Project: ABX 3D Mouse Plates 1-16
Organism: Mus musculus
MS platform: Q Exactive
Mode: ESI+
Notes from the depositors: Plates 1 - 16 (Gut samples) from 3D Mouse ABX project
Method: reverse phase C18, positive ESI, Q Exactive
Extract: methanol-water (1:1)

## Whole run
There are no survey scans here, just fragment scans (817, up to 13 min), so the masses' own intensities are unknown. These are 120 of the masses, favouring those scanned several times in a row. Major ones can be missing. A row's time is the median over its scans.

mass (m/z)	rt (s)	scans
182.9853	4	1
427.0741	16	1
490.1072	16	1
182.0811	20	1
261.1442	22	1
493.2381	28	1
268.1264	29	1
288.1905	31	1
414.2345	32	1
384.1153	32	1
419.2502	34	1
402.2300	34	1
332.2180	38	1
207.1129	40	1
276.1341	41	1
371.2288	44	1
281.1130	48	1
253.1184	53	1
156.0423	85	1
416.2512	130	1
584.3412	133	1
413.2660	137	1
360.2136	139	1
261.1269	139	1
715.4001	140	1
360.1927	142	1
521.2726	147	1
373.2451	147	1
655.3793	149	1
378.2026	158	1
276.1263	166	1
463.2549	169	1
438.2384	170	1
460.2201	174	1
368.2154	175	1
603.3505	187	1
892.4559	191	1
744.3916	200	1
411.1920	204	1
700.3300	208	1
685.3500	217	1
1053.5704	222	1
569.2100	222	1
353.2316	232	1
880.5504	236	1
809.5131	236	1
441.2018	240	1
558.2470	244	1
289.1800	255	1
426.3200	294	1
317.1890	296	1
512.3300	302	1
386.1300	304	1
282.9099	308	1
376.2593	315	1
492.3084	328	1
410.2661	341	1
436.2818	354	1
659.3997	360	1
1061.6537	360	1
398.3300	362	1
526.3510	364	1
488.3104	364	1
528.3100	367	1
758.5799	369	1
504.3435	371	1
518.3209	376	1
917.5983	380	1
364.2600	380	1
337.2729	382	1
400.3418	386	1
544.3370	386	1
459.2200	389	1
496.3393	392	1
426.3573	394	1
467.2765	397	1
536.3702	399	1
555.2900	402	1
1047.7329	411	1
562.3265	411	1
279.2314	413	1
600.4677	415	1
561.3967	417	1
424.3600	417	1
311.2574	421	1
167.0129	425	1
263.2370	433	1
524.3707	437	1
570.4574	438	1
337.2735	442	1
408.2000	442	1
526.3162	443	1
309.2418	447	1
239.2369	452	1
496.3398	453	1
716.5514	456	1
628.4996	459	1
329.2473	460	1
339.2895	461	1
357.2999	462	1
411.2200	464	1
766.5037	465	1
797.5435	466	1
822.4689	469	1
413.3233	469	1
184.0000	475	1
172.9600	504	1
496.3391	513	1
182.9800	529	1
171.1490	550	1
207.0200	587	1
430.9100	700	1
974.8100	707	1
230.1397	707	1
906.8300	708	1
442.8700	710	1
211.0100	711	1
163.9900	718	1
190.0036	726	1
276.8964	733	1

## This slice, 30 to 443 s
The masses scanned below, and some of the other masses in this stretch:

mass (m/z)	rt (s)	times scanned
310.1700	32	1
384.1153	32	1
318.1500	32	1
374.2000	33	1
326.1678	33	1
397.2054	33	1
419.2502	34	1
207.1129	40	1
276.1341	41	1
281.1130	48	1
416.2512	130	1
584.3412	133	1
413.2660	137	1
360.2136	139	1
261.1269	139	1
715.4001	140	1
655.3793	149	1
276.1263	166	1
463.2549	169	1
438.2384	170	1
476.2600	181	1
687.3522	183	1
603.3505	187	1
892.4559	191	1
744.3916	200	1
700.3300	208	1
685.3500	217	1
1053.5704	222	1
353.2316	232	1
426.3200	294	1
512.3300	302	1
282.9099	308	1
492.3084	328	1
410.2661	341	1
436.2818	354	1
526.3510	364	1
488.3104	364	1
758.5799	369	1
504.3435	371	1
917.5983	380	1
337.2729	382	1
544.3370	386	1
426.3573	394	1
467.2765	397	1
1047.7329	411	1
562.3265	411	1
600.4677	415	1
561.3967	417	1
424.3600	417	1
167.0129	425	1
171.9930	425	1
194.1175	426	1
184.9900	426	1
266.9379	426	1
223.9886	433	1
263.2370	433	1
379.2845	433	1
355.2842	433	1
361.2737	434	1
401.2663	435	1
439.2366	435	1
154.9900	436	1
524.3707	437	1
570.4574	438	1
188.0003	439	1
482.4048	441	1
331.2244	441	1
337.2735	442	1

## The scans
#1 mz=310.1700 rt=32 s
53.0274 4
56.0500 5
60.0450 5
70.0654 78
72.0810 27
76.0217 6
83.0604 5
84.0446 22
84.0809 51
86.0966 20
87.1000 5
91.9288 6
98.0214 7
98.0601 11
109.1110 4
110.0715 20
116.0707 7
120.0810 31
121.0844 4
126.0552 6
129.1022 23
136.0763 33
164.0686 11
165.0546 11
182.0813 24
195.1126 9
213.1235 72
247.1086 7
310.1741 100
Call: By mass alone: 136.0763 C8H10NO+, 129.1022 C6H13N2O+, 120.0810 C8H10N+, 116.0707 C5H10NO2+, 110.0715 C5H8N3+, 98.0601 C5H8NO+, 86.0966 C5H12N+, 84.0809 C5H10N+, 84.0446 C4H6NO+, 83.0604 C4H7N2+, 72.0810 C4H10N+, 70.0654 C4H8N+, 60.0450 C2H6NO+, 56.0500 C3H6N+. Commonly read as 136.0763 (tyrosine immonium), 120.0810 (phenylalanine immonium), 110.0715 (histidine immonium), though other structures fit. Formula: undetermined. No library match.

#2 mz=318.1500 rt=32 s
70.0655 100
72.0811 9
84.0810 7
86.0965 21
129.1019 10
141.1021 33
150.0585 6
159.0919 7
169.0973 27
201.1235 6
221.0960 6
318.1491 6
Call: By mass alone: 169.0973 C8H13N2O2+, 159.0919 C10H11N2+, 141.1021 C7H13N2O+, 86.0965 C5H12N+, 84.0810 C5H10N+, 72.0811 C4H10N+, 70.0655 C4H8N+. Commonly read as 86.0965 (leucine or isoleucine immonium), 70.0655 (proline immonium), though other structures fit. Formula: undetermined. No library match.

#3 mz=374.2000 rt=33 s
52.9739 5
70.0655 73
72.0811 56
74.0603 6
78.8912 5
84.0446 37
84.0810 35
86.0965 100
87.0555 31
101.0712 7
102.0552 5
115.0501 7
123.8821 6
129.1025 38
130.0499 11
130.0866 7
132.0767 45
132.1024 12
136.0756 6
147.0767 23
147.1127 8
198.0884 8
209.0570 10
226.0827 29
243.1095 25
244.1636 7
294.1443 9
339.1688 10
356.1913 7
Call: By mass alone: 147.1127 C6H15N2O2+, 147.0767 C5H11N2O3+, 136.0756 C8H10NO+, 132.1024 C6H14NO2+, 130.0866 C6H12NO2+, 130.0499 C5H8NO3+, 129.1025 C6H13N2O+, 115.0501 C4H7N2O2+, 102.0552 C4H8NO2+, 101.0712 C4H9N2O+, 87.0555 C3H7N2O+, 86.0965 C5H12N+, 84.0810 C5H10N+, 84.0446 C4H6NO+, 74.0603 C3H8NO+, 72.0811 C4H10N+, 70.0655 C4H8N+. Commonly read as 86.0965 (leucine or isoleucine immonium), 84.0810 (lysine or pipecolate immonium), 84.0446 (glutamate or glutamine fragment), though other structures fit. Formula: undetermined. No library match.

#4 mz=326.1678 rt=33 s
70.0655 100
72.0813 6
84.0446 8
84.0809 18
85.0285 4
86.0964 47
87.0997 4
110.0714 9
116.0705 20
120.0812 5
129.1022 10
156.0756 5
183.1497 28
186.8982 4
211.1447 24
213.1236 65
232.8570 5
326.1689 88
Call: [M+Na]+ of C13H25N3O5; a weak lead is Ile-Thr-Ala, CCC(C)C(N)C(=O)NC(C(=O)NC(C)C(=O)O)C(C)O or something close to it. Another ion of the same compound would help confirm this.
Peak formulas, by exact mass: 70.0655 C4H8N+; 72.0813 C4H10N+; 84.0446 C4H6NO+; 84.0809 C5H10N+; 85.0285 C4H5O2+; 86.0964 C5H12N+; 110.0714 C5H8N3+; 116.0705 C5H10NO2+; 120.0812 C8H10N+; 129.1022 C6H13N2O+; 183.1497 C10H19N2O+; 211.1447 C11H19N2O2+; 213.1236 C10H17N2O3+; 326.1689 C13H25N3NaO5+ (precursor)

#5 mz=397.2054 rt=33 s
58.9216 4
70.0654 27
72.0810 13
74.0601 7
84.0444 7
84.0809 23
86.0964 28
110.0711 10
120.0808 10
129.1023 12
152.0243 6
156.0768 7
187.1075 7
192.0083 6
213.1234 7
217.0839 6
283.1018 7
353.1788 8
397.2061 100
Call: Tentative composition C16H30N4NaO6+.
Peak formulas, by exact mass: 70.0654 C4H8N+; 72.0810 C4H10N+; 74.0601 C3H8NO+; 84.0444 C4H6NO+; 84.0809 C5H10N+; 86.0964 C5H12N+; 110.0711 C5H8N3+; 120.0808 C8H10N+; 129.1023 C6H13N2O+; 156.0768 C6H10N3O2+; 187.1075 C8H15N2O3+; 213.1234 C10H17N2O3+; 217.0839 C11H14NaO3+; 283.1018 C9H16N4NaO5+; 353.1788 C14H26N4NaO5+; 397.2061 C16H30N4NaO6+ (precursor)

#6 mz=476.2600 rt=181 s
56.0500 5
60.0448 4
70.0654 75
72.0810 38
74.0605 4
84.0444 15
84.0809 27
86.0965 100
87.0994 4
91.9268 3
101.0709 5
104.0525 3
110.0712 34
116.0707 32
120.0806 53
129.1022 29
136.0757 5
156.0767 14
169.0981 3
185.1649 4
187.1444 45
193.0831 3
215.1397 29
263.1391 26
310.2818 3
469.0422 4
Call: By mass alone: 156.0767 C6H10N3O2+, 129.1022 C6H13N2O+, 120.0806 C8H10N+, 116.0707 C5H10NO2+, 110.0712 C5H8N3+, 86.0965 C5H12N+, 84.0809 C5H10N+, 84.0444 C4H6NO+, 72.0810 C4H10N+, 70.0654 C4H8N+, 56.0500 C3H6N+. Commonly read as 120.0806 (phenylalanine immonium), 110.0712 (histidine immonium), 86.0965 (leucine or isoleucine immonium), though other structures fit. Formula candidates: C21H38N3O9+, score 0.27. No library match.

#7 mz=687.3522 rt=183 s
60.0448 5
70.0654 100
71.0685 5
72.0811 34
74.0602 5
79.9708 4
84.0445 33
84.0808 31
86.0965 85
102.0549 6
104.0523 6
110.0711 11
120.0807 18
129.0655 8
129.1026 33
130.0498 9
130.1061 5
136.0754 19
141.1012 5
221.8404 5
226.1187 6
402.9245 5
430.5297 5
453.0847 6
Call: By mass alone: 136.0754 C8H10NO+, 130.0498 C5H8NO3+, 129.1026 C6H13N2O+, 129.0655 C5H9N2O2+, 120.0807 C8H10N+, 110.0711 C5H8N3+, 102.0549 C4H8NO2+, 86.0965 C5H12N+, 84.0808 C5H10N+, 84.0445 C4H6NO+, 74.0602 C3H8NO+, 72.0811 C4H10N+, 70.0654 C4H8N+. Commonly read as 136.0754 (tyrosine immonium), 120.0807 (phenylalanine immonium), 86.0965 (leucine or isoleucine immonium), though other structures fit. Formula: undetermined. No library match.

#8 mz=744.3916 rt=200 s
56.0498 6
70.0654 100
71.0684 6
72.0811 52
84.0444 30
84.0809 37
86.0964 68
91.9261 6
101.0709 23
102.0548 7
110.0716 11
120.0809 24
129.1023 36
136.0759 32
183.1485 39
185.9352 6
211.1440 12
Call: By mass alone: 136.0759 C8H10NO+, 129.1023 C6H13N2O+, 120.0809 C8H10N+, 110.0716 C5H8N3+, 102.0548 C4H8NO2+, 101.0709 C4H9N2O+, 86.0964 C5H12N+, 84.0809 C5H10N+, 84.0444 C4H6NO+, 72.0811 C4H10N+, 70.0654 C4H8N+, 56.0498 C3H6N+. Commonly read as 136.0759 (tyrosine immonium), 120.0809 (phenylalanine immonium), 86.0964 (leucine or isoleucine immonium), though other structures fit. Formula candidates: C35H58N3O14+, score 0.10. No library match.

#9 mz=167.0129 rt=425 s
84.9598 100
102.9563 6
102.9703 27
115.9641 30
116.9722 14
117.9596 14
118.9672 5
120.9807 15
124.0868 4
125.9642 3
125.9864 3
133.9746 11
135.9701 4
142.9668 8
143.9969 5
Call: Reads as inorganic or metal-containing ion.

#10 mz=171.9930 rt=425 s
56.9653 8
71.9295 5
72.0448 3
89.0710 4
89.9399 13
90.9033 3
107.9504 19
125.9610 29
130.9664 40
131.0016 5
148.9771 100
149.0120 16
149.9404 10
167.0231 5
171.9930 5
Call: Reads as inorganic or metal-containing ion.

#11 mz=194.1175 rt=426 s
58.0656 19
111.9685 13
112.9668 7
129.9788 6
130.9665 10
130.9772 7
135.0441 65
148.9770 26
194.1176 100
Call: Ion C11H16NO2+, likely [M]+ of C11H16NO2; structure open.
Peak formulas, by exact mass: 58.0656 C3H8N+; 135.0441 C8H7O2+; 194.1176 C11H16NO2+ (precursor)
Candidates for C11H16NO2 [M]+, with the chance of each: (4-carboxyphenyl)methyl-trimethylazanium, C[N+](C)(C)Cc1ccc(C(=O)O)cc1, p=51%; other, p=49%

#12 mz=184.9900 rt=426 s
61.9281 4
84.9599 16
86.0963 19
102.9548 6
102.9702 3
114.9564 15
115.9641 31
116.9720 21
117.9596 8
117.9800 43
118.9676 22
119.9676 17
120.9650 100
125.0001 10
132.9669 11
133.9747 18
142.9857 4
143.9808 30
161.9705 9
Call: Reads as inorganic or metal-containing ion.

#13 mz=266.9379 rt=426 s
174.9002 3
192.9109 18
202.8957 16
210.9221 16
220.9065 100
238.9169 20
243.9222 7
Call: Reads as inorganic or metal-containing ion.

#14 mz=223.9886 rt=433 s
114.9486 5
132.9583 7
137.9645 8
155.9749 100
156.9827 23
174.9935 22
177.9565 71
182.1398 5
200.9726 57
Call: Reads as inorganic or metal-containing ion.

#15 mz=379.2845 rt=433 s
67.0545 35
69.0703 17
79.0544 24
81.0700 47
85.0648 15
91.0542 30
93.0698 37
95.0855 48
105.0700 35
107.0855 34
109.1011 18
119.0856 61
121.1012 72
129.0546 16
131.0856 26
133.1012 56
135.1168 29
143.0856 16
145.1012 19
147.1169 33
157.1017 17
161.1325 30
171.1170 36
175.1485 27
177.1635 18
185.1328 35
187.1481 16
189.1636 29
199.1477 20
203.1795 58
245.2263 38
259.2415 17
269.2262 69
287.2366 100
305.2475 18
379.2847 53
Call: Ion C23H39O4+, likely [M+H]+ of C23H38O4; structure open. Class: Glycerolipids.
Peak formulas, by exact mass: 67.0545 C5H7+; 69.0703 C5H9+; 79.0544 C6H7+; 81.0700 C6H9+; 85.0648 C5H9O+; 91.0542 C7H7+; 93.0698 C7H9+; 95.0855 C7H11+; 105.0700 C8H9+; 107.0855 C8H11+; 109.1011 C8H13+; 119.0856 C9H11+; 121.1012 C9H13+; 129.0546 C6H9O3+; 131.0856 C10H11+; 133.1012 C10H13+; 135.1168 C10H15+; 143.0856 C11H11+; 145.1012 C11H13+; 147.1169 C11H15+; 157.1017 C12H13+; 161.1325 C12H17+; 171.1170 C13H15+; 175.1485 C13H19+; 177.1635 C13H21+; 185.1328 C14H17+; 187.1481 C14H19+; 189.1636 C14H21+; 199.1477 C15H19+; 203.1795 C15H23+; 245.2263 C18H29+; 259.2415 C19H31+; 269.2262 C20H29+; 287.2366 C20H31O+; 305.2475 C20H33O2+; 379.2847 C23H39O4+ (precursor)

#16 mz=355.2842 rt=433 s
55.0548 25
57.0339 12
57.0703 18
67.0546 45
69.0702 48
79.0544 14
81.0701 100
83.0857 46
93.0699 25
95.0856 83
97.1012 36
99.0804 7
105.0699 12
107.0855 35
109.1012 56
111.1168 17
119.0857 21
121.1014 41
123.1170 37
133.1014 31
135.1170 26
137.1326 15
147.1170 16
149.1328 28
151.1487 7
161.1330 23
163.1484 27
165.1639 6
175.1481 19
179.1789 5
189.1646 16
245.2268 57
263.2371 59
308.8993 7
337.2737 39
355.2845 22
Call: Ion C21H39O4+, likely [M+H]+ of C21H38O4; structure open.
Peak formulas, by exact mass: 55.0548 C4H7+; 57.0339 C3H5O+; 57.0703 C4H9+; 67.0546 C5H7+; 69.0702 C5H9+; 79.0544 C6H7+; 81.0701 C6H9+; 83.0857 C6H11+; 93.0699 C7H9+; 95.0856 C7H11+; 97.1012 C7H13+; 99.0804 C6H11O+; 105.0699 C8H9+; 107.0855 C8H11+; 109.1012 C8H13+; 111.1168 C8H15+; 119.0857 C9H11+; 121.1014 C9H13+; 123.1170 C9H15+; 133.1014 C10H13+; 135.1170 C10H15+; 137.1326 C10H17+; 147.1170 C11H15+; 149.1328 C11H17+; 151.1487 C11H19+; 161.1330 C12H17+; 163.1484 C12H19+; 165.1639 C12H21+; 175.1481 C13H19+; 179.1789 C13H23+; 189.1646 C14H21+; 245.2268 C18H29+; 263.2371 C18H31O+; 337.2737 C21H37O3+; 355.2845 C21H39O4+ (precursor)

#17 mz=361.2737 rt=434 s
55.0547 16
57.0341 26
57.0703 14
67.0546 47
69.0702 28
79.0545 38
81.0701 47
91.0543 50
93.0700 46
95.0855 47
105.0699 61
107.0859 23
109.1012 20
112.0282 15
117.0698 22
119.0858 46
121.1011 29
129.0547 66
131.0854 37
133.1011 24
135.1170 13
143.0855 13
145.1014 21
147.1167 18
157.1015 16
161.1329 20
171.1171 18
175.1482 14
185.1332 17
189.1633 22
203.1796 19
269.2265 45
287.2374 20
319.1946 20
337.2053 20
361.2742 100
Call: Elutes with scan 15, and together they fit one molecule, C23H38O4, as [M+H]+ there and [M+H-H2O]+ here. Probably MG 20:4, C23H38O4, as [M+H-H2O]+.
Peak formulas, by exact mass: 55.0547 C4H7+; 57.0341 C3H5O+; 57.0703 C4H9+; 67.0546 C5H7+; 69.0702 C5H9+; 79.0545 C6H7+; 81.0701 C6H9+; 91.0543 C7H7+; 93.0700 C7H9+; 95.0855 C7H11+; 105.0699 C8H9+; 107.0859 C8H11+; 109.1012 C8H13+; 117.0698 C9H9+; 119.0858 C9H11+; 121.1011 C9H13+; 129.0547 C6H9O3+; 131.0854 C10H11+; 133.1011 C10H13+; 135.1170 C10H15+; 143.0855 C11H11+; 145.1014 C11H13+; 147.1167 C11H15+; 157.1015 C12H13+; 161.1329 C12H17+; 171.1171 C13H15+; 175.1482 C13H19+; 185.1332 C14H17+; 189.1633 C14H21+; 203.1796 C15H23+; 269.2265 C20H29+; 287.2374 C20H31O+; 361.2742 C23H37O3+ (precursor)

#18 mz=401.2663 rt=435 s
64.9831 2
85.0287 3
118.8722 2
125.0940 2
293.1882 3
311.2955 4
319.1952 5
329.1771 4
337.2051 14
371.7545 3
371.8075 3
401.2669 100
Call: Comes out with scan 15, and together they fit one molecule, C23H38O4, as [M+H]+ there and [M+Na]+ here. That would make the ion C23H38NaO4+.

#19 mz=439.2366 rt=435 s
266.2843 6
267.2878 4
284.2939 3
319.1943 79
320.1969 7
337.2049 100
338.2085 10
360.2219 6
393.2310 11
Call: Mass differences fit CH2O2 to 393.2310. Formula candidates: C21H35N4O4S+, score 0.24. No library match.

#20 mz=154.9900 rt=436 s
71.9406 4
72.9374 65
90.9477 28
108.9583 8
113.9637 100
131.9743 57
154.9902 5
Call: Reads as inorganic or metal-containing ion.

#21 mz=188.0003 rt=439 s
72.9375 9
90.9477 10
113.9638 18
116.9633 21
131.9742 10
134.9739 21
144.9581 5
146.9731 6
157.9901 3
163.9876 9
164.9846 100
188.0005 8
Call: Reads as inorganic or metal-containing ion.

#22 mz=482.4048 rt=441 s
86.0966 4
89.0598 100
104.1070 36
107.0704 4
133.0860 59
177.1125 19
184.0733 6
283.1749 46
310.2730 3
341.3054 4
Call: Tentative composition C25H56NO7+.
Peak formulas, by exact mass: 107.0704 C4H11O3+; 283.1749 C12H27O7+

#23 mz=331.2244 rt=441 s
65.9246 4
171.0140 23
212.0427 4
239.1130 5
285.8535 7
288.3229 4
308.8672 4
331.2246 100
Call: Tentative composition C19H32NaO3+. Another ion of the same compound would help confirm this.

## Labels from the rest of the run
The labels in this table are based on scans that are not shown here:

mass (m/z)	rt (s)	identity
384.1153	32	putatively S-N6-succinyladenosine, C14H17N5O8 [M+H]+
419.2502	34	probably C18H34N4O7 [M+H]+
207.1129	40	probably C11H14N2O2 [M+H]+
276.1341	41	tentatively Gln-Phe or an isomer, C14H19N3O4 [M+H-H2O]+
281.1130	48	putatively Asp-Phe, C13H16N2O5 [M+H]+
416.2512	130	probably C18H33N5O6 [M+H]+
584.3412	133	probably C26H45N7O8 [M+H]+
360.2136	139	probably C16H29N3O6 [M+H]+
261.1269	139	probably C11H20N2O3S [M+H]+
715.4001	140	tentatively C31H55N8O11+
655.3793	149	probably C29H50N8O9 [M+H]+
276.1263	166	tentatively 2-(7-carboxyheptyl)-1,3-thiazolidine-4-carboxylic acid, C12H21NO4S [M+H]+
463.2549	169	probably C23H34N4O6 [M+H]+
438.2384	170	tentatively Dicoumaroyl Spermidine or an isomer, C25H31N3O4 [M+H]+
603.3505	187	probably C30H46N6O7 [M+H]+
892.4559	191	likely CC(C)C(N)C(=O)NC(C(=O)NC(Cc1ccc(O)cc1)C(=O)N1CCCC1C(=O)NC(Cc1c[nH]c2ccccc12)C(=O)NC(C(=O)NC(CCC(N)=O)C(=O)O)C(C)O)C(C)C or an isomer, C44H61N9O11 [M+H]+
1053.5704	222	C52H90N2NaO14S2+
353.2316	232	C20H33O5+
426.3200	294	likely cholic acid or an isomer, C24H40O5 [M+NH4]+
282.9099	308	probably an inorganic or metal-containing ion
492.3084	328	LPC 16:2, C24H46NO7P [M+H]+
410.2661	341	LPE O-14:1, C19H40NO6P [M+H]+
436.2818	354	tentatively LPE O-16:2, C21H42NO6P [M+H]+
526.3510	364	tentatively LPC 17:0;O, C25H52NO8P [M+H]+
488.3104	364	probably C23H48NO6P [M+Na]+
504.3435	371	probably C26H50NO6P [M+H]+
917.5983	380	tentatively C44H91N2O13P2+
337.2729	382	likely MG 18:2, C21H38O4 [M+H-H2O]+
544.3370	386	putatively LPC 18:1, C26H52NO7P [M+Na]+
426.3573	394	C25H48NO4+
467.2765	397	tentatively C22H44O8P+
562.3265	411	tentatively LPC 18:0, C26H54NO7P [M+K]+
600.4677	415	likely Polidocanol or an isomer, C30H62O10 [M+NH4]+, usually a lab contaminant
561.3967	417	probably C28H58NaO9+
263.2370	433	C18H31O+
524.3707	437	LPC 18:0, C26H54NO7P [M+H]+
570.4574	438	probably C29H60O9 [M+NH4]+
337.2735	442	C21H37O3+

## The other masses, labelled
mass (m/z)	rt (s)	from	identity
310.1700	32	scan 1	unlabelled
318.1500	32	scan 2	unlabelled
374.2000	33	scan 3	unlabelled
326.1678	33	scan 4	tentatively Ile-Thr-Ala or an isomer, C13H25N3O5 [M+Na]+
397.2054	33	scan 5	tentatively C16H30N4NaO6+
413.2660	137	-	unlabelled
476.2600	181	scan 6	unlabelled
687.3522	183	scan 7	unlabelled
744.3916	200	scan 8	unlabelled
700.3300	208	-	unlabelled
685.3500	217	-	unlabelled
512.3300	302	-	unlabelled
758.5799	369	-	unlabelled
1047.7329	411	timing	probably [2M+H]+ of the molecule that gives 562.3265 (tentatively LPC 18:0)
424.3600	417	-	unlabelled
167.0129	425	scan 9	probably an inorganic or metal-containing ion
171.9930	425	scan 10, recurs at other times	probably an inorganic or metal-containing ion (perhaps background, or a peak's tail)
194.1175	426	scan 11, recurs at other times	probably C11H16NO2 [M]+ (perhaps background, or a peak's tail)
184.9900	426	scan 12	probably an inorganic or metal-containing ion
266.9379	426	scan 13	probably an inorganic or metal-containing ion
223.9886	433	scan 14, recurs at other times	probably an inorganic or metal-containing ion (perhaps background, or a peak's tail)
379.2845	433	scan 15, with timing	probably [M+H]+ of the molecule that gives 361.2737 (likely MG 20:4)
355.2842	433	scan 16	probably C21H38O4 [M+H]+
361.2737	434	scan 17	likely MG 20:4, C23H38O4 [M+H-H2O]+
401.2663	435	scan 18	probably C23H38NaO4+
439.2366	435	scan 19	unlabelled
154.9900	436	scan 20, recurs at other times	probably an inorganic or metal-containing ion (perhaps background, or a peak's tail)
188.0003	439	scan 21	probably an inorganic or metal-containing ion
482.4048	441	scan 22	tentatively C25H56NO7+
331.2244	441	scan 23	tentatively C19H32NaO3+

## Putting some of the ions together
- At 411 s, 2 masses probably come from one molecule, tentatively LPC 18:0 (C26H54NO7P): 562.3265 [M+K]+ and 1047.7329 [2M+H]+.
- At 434 s, 2 masses probably come from one molecule, likely MG 20:4 (C23H38O4): 361.2737 [M+H-H2O]+ and 379.2845 [M+H]+.